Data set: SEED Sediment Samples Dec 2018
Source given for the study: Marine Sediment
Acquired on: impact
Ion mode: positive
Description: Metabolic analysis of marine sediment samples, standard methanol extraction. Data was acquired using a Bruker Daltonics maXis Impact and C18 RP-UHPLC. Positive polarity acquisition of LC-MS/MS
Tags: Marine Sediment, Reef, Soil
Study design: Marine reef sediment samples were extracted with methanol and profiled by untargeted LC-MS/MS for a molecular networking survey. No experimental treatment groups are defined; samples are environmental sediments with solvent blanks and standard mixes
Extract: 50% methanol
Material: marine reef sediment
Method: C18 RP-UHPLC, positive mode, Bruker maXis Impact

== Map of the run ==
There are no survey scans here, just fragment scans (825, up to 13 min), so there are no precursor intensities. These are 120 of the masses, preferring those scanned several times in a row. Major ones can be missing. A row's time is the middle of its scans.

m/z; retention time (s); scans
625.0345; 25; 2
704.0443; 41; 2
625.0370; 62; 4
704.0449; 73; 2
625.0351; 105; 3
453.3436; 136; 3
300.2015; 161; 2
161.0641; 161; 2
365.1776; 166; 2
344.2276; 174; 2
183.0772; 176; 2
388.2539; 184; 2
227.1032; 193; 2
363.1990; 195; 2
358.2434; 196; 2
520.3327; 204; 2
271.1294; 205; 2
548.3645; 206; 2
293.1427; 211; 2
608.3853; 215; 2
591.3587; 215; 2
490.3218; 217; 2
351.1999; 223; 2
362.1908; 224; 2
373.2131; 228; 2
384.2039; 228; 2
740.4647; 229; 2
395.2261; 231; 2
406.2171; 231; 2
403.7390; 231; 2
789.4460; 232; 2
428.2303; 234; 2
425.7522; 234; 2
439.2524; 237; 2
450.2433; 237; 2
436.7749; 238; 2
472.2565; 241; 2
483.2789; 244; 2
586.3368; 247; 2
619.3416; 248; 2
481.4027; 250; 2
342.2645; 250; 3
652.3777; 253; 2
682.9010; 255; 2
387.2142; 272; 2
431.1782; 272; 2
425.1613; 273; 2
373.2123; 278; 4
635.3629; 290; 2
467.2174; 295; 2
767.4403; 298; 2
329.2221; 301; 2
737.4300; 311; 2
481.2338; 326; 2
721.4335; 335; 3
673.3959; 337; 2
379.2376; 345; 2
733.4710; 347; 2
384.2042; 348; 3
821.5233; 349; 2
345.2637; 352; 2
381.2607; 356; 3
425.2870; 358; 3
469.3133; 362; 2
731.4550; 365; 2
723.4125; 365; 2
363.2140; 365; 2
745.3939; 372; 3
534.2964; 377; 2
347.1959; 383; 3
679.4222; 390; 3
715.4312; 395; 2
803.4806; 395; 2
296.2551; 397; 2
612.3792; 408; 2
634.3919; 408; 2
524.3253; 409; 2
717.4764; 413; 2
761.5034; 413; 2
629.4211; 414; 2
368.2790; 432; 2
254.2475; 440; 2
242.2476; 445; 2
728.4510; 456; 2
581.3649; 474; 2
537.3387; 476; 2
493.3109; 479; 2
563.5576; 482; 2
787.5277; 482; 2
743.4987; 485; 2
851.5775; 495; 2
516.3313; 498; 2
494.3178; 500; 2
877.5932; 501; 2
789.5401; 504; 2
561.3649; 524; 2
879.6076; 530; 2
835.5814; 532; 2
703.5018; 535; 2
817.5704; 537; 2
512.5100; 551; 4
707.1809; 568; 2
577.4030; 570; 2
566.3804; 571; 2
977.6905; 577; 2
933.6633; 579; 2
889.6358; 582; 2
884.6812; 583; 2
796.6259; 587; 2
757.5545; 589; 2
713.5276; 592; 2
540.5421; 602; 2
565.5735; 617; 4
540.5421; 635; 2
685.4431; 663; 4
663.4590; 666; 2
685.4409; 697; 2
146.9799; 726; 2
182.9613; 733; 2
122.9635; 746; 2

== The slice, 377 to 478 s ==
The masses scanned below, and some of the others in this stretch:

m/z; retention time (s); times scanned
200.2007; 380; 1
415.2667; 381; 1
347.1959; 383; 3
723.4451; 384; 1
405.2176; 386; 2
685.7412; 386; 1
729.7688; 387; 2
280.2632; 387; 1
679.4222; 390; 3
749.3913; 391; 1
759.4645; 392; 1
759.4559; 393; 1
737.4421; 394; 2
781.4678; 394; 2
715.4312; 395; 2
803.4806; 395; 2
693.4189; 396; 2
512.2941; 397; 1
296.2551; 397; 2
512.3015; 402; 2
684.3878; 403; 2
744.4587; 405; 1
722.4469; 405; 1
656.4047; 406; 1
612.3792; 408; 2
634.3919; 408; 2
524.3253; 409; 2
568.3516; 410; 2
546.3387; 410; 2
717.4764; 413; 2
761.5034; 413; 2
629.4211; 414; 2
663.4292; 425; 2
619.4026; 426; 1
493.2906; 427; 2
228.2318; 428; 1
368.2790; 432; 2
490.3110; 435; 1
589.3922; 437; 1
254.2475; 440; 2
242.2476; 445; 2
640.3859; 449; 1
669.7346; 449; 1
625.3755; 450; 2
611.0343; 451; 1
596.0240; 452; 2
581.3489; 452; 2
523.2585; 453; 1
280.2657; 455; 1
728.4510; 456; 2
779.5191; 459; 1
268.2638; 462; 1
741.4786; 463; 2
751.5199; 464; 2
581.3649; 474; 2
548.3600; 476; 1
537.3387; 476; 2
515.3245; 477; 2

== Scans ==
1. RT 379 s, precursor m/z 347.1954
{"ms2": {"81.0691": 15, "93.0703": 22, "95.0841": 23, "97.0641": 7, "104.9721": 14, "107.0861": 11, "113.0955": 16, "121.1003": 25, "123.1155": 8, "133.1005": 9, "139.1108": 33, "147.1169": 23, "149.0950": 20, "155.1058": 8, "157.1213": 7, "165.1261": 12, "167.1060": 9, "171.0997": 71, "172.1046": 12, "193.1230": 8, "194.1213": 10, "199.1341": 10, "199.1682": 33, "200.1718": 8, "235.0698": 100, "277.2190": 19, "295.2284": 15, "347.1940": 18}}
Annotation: Ion formula probably C15H33NaO5P+. This scan alone may not settle the call.
Peak formulas, by exact mass: 81.0691 = C6H9+; 93.0703 = C7H9+; 97.0641 = C6H9O+; 107.0861 = C8H11+; 113.0955 = C7H13O+; 121.1003 = C9H13+; 123.1155 = C9H15+; 139.1108 = C9H15O+; 147.1169 = C11H15+; 149.0950 = C10H13O+; 155.1058 = C9H15O2+; 157.1213 = C9H17O2+; 165.1261 = C11H17O+; 167.1060 = C10H15O2+; 199.1682 = C12H23O2+; 235.0698 = C7H17NaO5P+; 347.1940 = C15H33NaO5P+ precursor

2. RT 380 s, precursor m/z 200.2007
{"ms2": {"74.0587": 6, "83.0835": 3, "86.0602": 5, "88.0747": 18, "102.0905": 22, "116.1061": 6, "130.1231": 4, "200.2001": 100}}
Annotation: Tentatively Dodecanamide, CCCCCCCCCCCC(N)=O or a related isomer (C12H25NO, [M+H]+).
Peak formulas, by exact mass: 86.0602 = C4H8NO+; 88.0747 = C4H10NO+; 102.0905 = C5H12NO+ loss of C7H14; 116.1061 = C6H14NO+ loss of C6H12; 130.1231 = C7H16NO+ loss of C5H10; 200.2001 = C12H26NO+ precursor

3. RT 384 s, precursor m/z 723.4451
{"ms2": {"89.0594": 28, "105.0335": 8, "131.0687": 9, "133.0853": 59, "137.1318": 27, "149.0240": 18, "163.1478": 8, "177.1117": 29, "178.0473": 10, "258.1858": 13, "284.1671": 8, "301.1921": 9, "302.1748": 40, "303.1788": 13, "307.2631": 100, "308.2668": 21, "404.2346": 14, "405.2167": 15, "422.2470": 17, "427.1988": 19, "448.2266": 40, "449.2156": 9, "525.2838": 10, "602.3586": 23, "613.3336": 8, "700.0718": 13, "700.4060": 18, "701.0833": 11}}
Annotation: Fragments with one fitting formula: 163.1478 C12H19+, 137.1318 C10H17+, 89.0594 C4H9O2+.

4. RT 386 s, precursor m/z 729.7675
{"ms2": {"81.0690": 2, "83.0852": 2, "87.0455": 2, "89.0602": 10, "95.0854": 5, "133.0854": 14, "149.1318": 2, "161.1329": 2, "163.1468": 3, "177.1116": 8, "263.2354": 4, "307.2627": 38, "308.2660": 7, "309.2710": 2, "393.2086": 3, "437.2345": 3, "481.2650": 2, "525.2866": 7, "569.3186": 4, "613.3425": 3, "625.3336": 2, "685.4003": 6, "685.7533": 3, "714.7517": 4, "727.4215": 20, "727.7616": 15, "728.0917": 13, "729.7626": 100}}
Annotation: Fragments with one fitting formula: 149.1318 C11H17+, 95.0854 C7H11+, 83.0852 C6H11+.

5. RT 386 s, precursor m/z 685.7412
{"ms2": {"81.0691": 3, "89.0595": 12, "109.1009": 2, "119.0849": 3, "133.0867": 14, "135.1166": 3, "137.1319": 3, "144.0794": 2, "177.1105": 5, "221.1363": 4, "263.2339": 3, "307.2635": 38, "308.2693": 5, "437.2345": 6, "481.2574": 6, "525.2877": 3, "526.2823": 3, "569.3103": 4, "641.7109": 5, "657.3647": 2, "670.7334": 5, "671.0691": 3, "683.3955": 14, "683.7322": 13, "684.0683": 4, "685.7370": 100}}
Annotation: Fragments with one fitting formula: 137.1319 C10H17+, 135.1166 C10H15+, 119.0849 C9H11+, 109.1009 C8H13+, 89.0595 C4H9O2+, 81.0691 C6H9+.

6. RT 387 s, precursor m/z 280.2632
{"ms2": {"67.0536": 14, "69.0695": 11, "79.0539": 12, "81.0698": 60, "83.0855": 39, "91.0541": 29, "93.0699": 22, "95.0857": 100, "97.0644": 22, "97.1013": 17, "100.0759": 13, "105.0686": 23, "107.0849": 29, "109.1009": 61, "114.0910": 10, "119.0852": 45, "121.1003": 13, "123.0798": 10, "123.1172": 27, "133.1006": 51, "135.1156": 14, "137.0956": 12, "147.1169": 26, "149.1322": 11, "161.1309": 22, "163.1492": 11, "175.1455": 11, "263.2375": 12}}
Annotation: Ion formula C18H34NO+; adduct and structure open. Likely class: Fatty Acyls.
Peak formulas, by exact mass: 67.0536 = C5H7+; 69.0695 = C5H9+; 79.0539 = C6H7+; 81.0698 = C6H9+; 83.0855 = C6H11+; 91.0541 = C7H7+; 93.0699 = C7H9+; 95.0857 = C7H11+; 97.0644 = C6H9O+; 97.1013 = C7H13+; 100.0759 = C5H10NO+; 105.0686 = C8H9+; 107.0849 = C8H11+; 109.1009 = C8H13+; 114.0910 = C6H12NO+; 119.0852 = C9H11+; 121.1003 = C9H13+; 123.0798 = C8H11O+; 123.1172 = C9H15+; 135.1156 = C10H15+; 137.0956 = C9H13O+; 147.1169 = C11H15+; 149.1322 = C11H17+

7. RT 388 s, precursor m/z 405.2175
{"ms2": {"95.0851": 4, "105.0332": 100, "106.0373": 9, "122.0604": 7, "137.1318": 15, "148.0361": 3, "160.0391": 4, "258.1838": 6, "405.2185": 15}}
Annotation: Likely formula C25H28N2O3 ([M+H]+, ion C25H29N2O3+).
Peak formulas, by exact mass: 95.0851 = C7H11+; 105.0332 = C7H5O+; 122.0604 = C7H8NO+; 137.1318 = C10H17+; 258.1838 = C17H24NO+; 405.2185 = C25H29N2O3+ precursor

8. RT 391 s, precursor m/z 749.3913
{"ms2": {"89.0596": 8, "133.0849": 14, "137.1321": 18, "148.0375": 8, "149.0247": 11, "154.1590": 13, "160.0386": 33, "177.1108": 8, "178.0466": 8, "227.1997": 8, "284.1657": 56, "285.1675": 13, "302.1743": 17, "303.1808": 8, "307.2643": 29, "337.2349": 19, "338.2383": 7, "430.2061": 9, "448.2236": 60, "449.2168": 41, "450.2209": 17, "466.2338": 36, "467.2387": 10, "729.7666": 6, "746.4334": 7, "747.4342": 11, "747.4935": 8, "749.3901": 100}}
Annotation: Fragments with one fitting formula: 154.1590 C10H20N+, 137.1321 C10H17+, 89.0596 C4H9O2+.

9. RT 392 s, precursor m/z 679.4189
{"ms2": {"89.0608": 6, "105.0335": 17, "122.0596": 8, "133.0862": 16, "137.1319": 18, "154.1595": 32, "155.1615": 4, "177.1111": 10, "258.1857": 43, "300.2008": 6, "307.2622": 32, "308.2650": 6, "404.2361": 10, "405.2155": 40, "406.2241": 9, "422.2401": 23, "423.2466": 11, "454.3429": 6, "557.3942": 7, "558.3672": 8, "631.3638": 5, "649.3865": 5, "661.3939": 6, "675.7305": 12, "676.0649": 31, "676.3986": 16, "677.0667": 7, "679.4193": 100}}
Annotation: Likely formula C42H54N4O4 ([M+H]+, ion C42H55N4O4+). This scan alone may not settle the call.
Peak formulas, by exact mass: 105.0335 = C7H5O+; 122.0596 = C7H8NO+; 137.1319 = C10H17+; 154.1595 = C10H20N+; 307.2622 = C20H35O2+; 404.2361 = C30H30N+; 405.2155 = C25H29N2O3+; 406.2241 = C25H30N2O3+•; 557.3942 = C36H51N3O2+•; 558.3672 = C35H48N3O3+; 649.3865 = C41H51N3O4+•; 679.4193 = C42H55N4O4+ precursor

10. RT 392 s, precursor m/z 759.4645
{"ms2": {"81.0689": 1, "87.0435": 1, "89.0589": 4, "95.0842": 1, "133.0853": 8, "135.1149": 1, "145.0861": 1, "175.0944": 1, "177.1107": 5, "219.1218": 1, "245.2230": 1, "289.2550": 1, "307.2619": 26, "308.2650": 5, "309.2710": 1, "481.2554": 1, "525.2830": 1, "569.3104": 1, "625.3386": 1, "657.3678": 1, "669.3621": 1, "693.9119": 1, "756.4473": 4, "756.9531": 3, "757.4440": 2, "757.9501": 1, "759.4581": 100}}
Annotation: Fragments with one fitting formula: 89.0589 C4H9O2+.

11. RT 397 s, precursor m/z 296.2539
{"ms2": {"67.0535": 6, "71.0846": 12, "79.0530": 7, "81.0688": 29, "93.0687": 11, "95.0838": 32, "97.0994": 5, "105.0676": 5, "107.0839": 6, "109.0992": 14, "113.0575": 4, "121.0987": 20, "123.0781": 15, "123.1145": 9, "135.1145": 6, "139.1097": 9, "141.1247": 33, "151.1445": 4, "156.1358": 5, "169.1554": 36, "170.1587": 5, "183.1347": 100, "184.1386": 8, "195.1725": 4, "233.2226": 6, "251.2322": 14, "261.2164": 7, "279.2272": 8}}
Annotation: Mass differences fit CH3NO to 251.2322. Fragments with one fitting formula: 67.0535 C5H7+.

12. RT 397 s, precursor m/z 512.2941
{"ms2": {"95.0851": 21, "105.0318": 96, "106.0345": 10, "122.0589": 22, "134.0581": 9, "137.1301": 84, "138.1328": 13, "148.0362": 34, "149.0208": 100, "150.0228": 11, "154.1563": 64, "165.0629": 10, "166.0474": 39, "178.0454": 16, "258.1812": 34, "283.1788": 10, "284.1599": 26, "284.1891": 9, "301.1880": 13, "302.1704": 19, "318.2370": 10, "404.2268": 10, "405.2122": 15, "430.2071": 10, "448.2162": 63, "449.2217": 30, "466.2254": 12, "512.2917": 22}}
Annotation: Fragments with one fitting formula: 95.0851 C7H11+.

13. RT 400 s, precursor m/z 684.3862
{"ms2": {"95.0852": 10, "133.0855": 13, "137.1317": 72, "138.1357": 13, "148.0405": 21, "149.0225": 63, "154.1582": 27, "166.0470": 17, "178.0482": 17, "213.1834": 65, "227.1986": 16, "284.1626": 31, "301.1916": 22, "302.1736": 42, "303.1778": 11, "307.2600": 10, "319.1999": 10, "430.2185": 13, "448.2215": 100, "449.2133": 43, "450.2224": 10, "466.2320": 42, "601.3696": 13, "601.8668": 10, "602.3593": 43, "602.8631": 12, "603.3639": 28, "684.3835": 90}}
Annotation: Fragments with one fitting formula: 154.1582 C10H20N+, 137.1317 C10H17+, 95.0852 C7H11+.

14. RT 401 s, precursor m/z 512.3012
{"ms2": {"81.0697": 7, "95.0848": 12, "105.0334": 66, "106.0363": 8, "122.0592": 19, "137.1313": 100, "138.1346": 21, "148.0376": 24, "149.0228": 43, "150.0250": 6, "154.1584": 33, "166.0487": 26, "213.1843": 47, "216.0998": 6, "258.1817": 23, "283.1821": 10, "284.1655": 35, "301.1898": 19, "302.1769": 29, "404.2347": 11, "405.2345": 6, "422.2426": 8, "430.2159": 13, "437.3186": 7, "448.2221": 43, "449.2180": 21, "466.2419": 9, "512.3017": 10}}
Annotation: Fragments with one fitting formula: 154.1584 C10H20N+, 95.0848 C7H11+, 81.0697 C6H9+.

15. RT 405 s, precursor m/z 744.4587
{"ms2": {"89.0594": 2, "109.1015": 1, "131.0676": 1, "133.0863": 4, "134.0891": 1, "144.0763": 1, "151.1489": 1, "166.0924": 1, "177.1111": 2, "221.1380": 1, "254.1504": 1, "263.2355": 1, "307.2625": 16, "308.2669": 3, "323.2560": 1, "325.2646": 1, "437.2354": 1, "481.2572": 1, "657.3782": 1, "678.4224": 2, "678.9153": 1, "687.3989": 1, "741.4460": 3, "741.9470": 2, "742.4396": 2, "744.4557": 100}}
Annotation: Fragments with one fitting formula: 144.0763 C5H10N3O2+, 89.0594 C4H9O2+.

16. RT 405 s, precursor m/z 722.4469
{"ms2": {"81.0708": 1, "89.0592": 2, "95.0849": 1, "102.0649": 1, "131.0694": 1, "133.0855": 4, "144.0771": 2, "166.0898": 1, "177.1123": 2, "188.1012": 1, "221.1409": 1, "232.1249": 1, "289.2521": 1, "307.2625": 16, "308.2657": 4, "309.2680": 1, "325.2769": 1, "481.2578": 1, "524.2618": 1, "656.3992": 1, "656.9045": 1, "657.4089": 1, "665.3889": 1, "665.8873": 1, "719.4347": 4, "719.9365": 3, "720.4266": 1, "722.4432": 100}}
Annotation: Fragments with one fitting formula: 89.0592 C4H9O2+.

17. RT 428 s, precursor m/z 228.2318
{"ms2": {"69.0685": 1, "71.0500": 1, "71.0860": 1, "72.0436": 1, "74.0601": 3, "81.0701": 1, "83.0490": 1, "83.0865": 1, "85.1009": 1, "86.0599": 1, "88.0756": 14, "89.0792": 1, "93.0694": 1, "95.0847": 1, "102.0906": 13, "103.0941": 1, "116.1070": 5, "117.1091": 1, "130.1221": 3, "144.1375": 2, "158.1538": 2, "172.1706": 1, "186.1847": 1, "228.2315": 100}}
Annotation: Likely formula C14H29NO ([M+H]+, ion C14H30NO+). Likely class: Fatty Acyls.
Peak formulas, by exact mass: 71.0860 = C5H11+; 72.0436 = C3H6NO+; 74.0601 = C3H8NO+; 81.0701 = C6H9+; 83.0490 = C5H7O+; 85.1009 = C6H13+; 86.0599 = C4H8NO+; 88.0756 = C4H10NO+; 93.0694 = C7H9+; 95.0847 = C7H11+; 102.0906 = C5H12NO+; 116.1070 = C6H14NO+; 130.1221 = C7H16NO+ loss of C7H14; 144.1375 = C8H18NO+ loss of C6H12; 158.1538 = C9H20NO+ loss of C5H10; 186.1847 = C11H24NO+ loss of C3H6; 228.2315 = C14H30NO+ precursor

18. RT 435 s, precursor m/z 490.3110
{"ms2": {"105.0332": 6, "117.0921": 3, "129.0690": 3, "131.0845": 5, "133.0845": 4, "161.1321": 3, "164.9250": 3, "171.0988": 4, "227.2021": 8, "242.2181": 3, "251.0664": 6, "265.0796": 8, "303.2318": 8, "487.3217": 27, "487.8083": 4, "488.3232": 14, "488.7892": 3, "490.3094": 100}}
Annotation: Fragments with one fitting formula: 161.1321 C12H17+, 131.0845 C10H11+, 129.0690 C10H9+.

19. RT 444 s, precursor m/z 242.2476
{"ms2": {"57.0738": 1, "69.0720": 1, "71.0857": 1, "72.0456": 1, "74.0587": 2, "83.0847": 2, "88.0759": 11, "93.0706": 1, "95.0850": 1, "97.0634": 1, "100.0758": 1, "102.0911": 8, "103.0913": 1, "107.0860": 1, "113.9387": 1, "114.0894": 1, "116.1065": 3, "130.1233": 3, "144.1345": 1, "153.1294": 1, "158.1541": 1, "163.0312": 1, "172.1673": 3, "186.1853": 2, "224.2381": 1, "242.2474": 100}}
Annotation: Likely formula C15H31NO ([M+H]+, ion C15H32NO+).
Peak formulas, by exact mass: 71.0857 = C5H11+; 83.0847 = C6H11+; 88.0759 = C4H10NO+; 93.0706 = C7H9+; 95.0850 = C7H11+; 100.0758 = C5H10NO+; 102.0911 = C5H12NO+; 107.0860 = C8H11+; 116.1065 = C6H14NO+; 158.1541 = C9H20NO+ loss of C6H12; 186.1853 = C11H24NO+ loss of C4H8; 242.2474 = C15H32NO+ precursor

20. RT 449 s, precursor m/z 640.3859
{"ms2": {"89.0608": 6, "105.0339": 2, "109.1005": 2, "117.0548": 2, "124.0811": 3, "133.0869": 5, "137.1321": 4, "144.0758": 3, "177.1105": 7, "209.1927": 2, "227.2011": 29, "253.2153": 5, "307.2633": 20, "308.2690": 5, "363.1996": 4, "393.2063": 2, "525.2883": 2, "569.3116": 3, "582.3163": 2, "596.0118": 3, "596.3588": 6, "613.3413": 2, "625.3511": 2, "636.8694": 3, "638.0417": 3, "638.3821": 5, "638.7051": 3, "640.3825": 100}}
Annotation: Fragments with one fitting formula: 144.0758 C5H10N3O2+, 137.1321 C10H17+, 117.0548 C5H9O3+, 109.1005 C8H13+.

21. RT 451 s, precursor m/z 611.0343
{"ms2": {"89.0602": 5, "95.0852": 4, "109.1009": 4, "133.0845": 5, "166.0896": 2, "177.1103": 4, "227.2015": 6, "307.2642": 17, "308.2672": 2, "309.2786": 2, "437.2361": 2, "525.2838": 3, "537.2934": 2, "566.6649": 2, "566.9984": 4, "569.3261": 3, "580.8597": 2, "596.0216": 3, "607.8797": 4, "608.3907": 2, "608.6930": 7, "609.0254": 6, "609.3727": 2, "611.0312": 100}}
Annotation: Fragments with one fitting formula: 109.1009 C8H13+, 95.0852 C7H11+.

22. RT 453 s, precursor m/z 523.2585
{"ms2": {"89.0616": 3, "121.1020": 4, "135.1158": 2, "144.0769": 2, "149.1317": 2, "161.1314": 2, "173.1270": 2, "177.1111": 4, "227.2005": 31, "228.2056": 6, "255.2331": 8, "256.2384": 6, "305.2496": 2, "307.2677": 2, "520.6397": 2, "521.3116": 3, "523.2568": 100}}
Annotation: Fragments with one fitting formula: 161.1314 C12H17+, 149.1317 C11H17+, 135.1158 C10H15+.

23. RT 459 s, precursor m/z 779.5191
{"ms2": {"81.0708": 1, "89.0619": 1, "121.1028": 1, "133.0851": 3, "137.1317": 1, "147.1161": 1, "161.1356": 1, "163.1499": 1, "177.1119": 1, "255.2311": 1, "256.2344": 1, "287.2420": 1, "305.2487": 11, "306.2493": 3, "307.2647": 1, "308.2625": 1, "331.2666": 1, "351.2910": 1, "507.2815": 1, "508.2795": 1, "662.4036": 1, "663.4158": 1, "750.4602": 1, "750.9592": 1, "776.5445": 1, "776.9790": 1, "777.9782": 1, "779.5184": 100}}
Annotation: Fragments with one fitting formula: 137.1317 C10H17+.

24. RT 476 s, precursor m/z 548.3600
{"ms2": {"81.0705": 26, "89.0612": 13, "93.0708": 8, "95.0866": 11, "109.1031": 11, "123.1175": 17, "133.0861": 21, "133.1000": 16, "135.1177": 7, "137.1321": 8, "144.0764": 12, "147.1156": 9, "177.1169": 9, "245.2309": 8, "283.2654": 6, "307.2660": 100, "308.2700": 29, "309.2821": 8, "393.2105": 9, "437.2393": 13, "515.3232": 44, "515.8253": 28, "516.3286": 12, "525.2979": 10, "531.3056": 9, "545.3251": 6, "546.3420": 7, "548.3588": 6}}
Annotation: Fragments with one fitting formula: 144.0764 C5H10N3O2+, 137.1321 C10H17+.

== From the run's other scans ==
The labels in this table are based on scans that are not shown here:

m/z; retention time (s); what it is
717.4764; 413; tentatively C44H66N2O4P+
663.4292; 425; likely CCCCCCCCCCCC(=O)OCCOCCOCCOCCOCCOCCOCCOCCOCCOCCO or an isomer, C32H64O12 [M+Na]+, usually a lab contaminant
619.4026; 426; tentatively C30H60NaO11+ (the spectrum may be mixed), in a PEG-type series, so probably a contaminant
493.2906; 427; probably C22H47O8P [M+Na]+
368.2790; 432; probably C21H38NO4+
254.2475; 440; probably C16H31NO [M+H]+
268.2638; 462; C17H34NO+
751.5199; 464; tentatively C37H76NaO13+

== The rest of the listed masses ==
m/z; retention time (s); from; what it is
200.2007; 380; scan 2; tentatively Dodecanamide or an isomer, C12H25NO [M+H]+, usually a lab contaminant
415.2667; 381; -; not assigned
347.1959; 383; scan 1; tentatively C15H33NaO5P+
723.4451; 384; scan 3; not assigned
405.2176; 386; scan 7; probably C25H28N2O3 [M+H]+
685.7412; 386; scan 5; not assigned
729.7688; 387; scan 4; not assigned
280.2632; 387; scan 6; C18H34NO+
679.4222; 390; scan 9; probably C42H54N4O4 [M+H]+
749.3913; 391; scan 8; not assigned
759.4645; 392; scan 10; not assigned
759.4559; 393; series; probably a PEG-type polymer or detergent, in a series with steps of C2H4O
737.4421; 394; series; probably a PEG-type polymer or detergent, in a series with steps of C2H4O
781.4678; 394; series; probably a PEG-type polymer or detergent, in a series with steps of C2H4O
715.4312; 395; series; probably a PEG-type polymer or detergent, in a series with steps of C2H4O
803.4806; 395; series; probably a PEG-type polymer or detergent, in a series with steps of C2H4O
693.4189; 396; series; probably a PEG-type polymer or detergent, in a series with steps of C2H4O
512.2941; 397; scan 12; not assigned
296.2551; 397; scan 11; not assigned
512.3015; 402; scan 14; not assigned
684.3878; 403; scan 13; not assigned
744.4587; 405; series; probably a PEG-type polymer or detergent, in a series with steps of C2H4O
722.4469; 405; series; probably a PEG-type polymer or detergent, in a series with steps of C2H4O
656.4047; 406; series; probably a PEG-type polymer or detergent, in a series with steps of C2H4O
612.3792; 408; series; probably a PEG-type polymer or detergent, in a series with steps of C2H4O
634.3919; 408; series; probably a PEG-type polymer or detergent, in a series with steps of C2H4O
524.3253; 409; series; probably a PEG-type polymer or detergent, in a series with steps of C2H4O
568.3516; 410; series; probably a PEG-type polymer or detergent, in a series with steps of C2H4O
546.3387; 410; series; probably a PEG-type polymer or detergent, in a series with steps of C2H4O
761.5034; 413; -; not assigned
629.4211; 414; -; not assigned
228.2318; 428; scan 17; probably C14H29NO [M+H]+
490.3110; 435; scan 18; not assigned
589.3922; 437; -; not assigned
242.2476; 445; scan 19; probably C15H31NO [M+H]+
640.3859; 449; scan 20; not assigned
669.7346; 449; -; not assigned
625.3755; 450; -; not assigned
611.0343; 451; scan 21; not assigned
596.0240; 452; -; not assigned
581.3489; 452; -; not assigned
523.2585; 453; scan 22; not assigned
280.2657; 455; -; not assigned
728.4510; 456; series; probably a PEG-type polymer or detergent, in a series with steps of C2H4O
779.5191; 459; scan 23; not assigned
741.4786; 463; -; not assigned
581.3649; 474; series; probably a PEG-type polymer or detergent, in a series with steps of C2H4O
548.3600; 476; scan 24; not assigned
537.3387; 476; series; probably a PEG-type polymer or detergent, in a series with steps of C2H4O
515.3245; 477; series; probably a PEG-type polymer or detergent, in a series with steps of C2H4O